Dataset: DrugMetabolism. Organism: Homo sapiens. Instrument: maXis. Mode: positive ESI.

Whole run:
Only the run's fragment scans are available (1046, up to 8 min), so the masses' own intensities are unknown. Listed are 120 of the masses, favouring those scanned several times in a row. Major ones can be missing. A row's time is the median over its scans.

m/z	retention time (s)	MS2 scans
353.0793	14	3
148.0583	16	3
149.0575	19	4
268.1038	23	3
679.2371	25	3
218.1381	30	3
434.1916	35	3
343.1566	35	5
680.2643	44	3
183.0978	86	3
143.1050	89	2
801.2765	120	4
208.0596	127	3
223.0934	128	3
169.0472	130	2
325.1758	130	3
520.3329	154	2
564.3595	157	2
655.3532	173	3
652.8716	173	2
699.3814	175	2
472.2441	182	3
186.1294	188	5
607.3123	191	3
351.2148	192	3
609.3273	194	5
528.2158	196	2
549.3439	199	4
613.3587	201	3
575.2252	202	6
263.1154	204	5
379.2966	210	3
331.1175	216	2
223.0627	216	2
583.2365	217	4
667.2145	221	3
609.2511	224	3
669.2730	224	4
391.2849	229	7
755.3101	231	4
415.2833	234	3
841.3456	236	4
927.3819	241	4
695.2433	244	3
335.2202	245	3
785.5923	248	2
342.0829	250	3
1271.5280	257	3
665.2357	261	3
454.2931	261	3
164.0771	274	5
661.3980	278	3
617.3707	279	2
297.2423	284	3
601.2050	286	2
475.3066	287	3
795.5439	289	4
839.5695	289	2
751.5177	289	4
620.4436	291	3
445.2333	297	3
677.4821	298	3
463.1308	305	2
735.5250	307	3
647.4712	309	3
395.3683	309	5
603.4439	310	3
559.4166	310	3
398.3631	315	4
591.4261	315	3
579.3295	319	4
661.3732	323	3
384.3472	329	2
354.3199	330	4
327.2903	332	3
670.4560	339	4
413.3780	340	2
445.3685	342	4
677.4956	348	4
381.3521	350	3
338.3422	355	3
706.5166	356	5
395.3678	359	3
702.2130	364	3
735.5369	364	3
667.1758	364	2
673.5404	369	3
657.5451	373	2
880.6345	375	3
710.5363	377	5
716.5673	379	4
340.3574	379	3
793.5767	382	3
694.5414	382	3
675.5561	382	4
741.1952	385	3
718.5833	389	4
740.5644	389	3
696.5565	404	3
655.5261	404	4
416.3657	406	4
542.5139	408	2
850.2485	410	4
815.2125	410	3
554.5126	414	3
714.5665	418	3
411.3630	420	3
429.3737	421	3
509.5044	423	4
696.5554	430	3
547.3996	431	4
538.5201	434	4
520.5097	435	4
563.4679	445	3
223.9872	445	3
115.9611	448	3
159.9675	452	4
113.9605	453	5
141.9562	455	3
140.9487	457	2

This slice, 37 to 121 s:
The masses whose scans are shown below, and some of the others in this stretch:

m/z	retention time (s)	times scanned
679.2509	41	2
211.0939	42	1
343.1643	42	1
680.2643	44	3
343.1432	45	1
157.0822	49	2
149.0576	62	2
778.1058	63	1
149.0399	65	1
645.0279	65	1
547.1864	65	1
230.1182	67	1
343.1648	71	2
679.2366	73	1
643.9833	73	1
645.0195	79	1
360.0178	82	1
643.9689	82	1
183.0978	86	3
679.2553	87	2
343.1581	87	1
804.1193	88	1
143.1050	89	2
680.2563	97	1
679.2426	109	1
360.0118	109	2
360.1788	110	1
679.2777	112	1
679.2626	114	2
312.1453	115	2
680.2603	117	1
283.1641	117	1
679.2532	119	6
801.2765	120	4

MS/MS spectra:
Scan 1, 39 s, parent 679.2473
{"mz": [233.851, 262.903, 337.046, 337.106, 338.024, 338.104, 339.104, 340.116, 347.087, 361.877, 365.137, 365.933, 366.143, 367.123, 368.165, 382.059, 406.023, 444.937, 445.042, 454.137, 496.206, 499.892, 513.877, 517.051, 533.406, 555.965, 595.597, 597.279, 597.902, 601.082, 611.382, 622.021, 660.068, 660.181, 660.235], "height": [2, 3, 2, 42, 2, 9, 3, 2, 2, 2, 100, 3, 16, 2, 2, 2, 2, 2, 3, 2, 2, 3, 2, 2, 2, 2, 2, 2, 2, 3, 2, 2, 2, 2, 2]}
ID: Formula candidates: C29H43O18+ 0.18. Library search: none.

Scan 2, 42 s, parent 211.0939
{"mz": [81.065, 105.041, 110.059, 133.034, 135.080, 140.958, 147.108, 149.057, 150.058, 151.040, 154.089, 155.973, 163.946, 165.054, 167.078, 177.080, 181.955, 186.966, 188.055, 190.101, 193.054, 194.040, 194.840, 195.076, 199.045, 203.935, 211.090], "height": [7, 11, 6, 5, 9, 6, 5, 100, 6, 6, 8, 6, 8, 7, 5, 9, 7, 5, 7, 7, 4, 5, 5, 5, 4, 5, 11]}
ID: The ion is C11H15O4+. This scan alone may not settle the call. Some main peaks are unassigned, so the spectrum may be mixed.

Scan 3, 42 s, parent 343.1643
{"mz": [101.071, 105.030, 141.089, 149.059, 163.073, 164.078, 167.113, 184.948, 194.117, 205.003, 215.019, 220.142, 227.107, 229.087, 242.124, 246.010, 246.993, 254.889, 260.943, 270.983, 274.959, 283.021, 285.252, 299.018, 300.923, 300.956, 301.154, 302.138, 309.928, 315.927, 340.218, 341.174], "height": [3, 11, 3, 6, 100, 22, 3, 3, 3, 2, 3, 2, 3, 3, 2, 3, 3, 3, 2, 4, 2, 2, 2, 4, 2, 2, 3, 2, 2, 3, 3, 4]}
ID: Formula candidates: C19H23N2O4+ 0.45. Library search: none.

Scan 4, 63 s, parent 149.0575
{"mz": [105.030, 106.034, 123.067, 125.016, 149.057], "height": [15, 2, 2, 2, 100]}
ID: Tentative composition C7H10NaO2+. This scan alone may not settle the call. Confidence 0.82.

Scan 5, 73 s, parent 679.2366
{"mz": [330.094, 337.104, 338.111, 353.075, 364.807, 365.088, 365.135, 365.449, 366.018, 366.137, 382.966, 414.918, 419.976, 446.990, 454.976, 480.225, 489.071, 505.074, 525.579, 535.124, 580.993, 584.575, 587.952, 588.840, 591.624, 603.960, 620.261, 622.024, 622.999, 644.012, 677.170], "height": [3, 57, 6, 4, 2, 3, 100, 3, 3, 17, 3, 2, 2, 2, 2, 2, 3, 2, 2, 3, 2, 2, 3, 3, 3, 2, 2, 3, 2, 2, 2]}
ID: Tentative composition C35H35N8O5S+. This scan alone may not settle the call. Confidence 0.62.
Structure candidates for C35H34N8O5S [M+H]+, most likely first:
16% [C-]#[N+]C(=Cc1cc2c(s1)-c1ccc(N(C)CCOC(=O)NCc3ccc(COc4nc(N)nc5nc[nH]c45)cc3)cc1C2(C)C)C(=O)OC
7% COC(=O)C(C#N)=Cc1cc2c(s1)-c1ccc(N(C)CCOC(=O)NCc3ccc(COc4nc(N)nc5nc[nH]c45)cc3)cc1C2(C)C
77% other

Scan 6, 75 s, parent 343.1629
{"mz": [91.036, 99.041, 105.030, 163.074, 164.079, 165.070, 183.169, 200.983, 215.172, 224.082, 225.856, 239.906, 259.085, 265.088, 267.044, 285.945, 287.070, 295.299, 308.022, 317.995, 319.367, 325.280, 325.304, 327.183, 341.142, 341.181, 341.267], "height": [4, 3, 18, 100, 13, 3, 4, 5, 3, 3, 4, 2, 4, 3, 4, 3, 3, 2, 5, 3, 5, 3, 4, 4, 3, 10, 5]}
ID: Formula candidates: C19H23N2O4+ 0.16. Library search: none.

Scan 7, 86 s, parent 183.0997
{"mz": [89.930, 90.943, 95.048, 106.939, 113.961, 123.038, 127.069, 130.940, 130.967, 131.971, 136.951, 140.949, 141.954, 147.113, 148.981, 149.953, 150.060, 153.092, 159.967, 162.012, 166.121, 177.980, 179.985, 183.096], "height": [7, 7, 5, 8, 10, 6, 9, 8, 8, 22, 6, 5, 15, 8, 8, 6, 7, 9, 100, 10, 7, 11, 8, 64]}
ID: Likely inorganic or metal-containing ion. This scan alone may not settle the call. Confidence 0.78.

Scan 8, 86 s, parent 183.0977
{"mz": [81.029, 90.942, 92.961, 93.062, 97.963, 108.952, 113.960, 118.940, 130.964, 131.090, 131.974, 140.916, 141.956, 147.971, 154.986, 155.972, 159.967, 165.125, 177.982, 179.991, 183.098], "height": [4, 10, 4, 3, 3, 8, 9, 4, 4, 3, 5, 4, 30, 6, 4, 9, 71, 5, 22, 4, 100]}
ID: Likely inorganic or metal-containing ion. Confidence 0.80.

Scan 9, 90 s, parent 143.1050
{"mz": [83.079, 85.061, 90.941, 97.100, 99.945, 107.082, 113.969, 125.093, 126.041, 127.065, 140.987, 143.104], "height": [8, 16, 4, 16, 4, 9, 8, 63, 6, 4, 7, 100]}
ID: Mass differences fit H2O to 125.093, CH2O2 to 97.100. Small ions: 97.100 C7H13+. Formula: undetermined. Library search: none.

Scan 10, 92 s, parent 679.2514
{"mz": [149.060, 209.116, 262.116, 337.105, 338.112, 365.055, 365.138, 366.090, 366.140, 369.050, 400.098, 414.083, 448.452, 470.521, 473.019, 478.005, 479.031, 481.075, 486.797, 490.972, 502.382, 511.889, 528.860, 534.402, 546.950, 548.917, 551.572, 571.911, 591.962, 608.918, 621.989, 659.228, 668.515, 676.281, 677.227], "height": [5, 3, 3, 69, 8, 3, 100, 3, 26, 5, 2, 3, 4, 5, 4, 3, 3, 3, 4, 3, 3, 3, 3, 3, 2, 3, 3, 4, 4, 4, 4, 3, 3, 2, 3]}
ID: Tentative composition C35H35N8O5S+. This scan alone may not settle the call. Confidence 0.53.
Structure candidates for C35H34N8O5S [M+H]+, most likely first:
7% [C-]#[N+]C(=Cc1cc2c(s1)-c1ccc(N(C)CCOC(=O)NCc3ccc(COc4nc(N)nc5nc[nH]c45)cc3)cc1C2(C)C)C(=O)OC
3% COC(=O)C(C#N)=Cc1cc2c(s1)-c1ccc(N(C)CCOC(=O)NCc3ccc(COc4nc(N)nc5nc[nH]c45)cc3)cc1C2(C)C
90% other

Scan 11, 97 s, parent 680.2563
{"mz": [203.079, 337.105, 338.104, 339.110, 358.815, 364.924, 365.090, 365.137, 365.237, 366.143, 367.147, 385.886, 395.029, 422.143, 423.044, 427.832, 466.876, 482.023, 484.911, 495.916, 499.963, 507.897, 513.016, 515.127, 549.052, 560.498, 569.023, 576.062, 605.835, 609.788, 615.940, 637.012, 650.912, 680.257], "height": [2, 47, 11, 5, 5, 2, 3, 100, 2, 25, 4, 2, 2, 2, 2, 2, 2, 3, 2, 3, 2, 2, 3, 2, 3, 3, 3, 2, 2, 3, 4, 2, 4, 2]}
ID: Formula candidates: C32H42NO15+ 0.11. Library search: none.

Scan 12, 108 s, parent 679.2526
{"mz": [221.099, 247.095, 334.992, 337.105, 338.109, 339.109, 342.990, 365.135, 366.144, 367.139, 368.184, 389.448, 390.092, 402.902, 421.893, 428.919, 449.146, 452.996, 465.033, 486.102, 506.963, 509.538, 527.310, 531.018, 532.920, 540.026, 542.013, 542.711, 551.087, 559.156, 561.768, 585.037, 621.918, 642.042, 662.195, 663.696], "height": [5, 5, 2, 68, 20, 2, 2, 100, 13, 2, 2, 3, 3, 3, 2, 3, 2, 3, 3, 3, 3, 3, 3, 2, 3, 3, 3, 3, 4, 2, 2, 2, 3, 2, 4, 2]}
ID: Formula candidates: C33H43O15+ 0.08. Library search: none.

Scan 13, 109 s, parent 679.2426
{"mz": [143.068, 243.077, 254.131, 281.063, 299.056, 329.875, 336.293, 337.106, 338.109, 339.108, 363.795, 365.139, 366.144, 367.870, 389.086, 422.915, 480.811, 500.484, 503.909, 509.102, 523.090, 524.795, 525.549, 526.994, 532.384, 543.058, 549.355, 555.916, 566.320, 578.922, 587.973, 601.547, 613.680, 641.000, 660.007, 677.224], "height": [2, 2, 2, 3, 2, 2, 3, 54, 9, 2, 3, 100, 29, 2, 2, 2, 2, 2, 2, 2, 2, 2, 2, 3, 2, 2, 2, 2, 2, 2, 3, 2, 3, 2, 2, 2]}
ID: Formula candidates: C29H43O18+ 0.44. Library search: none.

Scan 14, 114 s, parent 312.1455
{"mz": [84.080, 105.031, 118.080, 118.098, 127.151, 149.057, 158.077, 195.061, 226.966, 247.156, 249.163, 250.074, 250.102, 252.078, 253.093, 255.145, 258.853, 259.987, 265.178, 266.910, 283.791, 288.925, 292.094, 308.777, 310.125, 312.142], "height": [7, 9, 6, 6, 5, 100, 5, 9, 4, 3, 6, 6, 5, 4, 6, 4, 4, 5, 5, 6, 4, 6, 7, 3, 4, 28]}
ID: Small ions: 118.098 C4H12N3O+, 84.080 C5H10N+. Formula: undetermined. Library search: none.

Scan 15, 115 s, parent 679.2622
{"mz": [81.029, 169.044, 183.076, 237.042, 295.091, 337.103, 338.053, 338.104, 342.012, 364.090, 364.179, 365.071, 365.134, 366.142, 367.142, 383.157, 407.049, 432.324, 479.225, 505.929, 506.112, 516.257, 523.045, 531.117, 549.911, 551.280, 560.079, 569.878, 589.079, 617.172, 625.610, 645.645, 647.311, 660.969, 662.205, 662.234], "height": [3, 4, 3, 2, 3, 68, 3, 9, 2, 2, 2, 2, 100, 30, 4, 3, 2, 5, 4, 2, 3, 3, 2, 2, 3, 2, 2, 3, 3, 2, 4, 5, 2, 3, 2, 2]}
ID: Formula candidates: C27H43N4O16+ 0.11. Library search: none.

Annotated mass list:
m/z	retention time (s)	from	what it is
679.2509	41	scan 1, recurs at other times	unknown (perhaps background, or a peak's tail)
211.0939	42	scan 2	probably C11H15O4+ (the spectrum may be mixed)
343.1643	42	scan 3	unknown
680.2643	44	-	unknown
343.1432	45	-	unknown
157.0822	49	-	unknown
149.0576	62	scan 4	tentatively C7H10NaO2+
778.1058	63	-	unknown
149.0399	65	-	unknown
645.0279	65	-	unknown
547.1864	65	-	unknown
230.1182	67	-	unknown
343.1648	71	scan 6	unknown
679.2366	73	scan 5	tentatively C35H35N8O5S+
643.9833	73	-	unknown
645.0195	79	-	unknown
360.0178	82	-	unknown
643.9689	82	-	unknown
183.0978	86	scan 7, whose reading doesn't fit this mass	unknown
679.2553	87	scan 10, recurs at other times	tentatively C35H35N8O5S+ (perhaps background, or a peak's tail)
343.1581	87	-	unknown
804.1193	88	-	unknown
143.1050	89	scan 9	unknown
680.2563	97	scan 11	unknown
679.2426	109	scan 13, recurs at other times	unknown (perhaps background, or a peak's tail)
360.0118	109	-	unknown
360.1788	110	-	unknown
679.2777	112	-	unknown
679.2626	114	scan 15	unknown
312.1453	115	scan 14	unknown
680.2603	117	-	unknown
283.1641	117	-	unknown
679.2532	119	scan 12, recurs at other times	unknown (perhaps background, or a peak's tail)
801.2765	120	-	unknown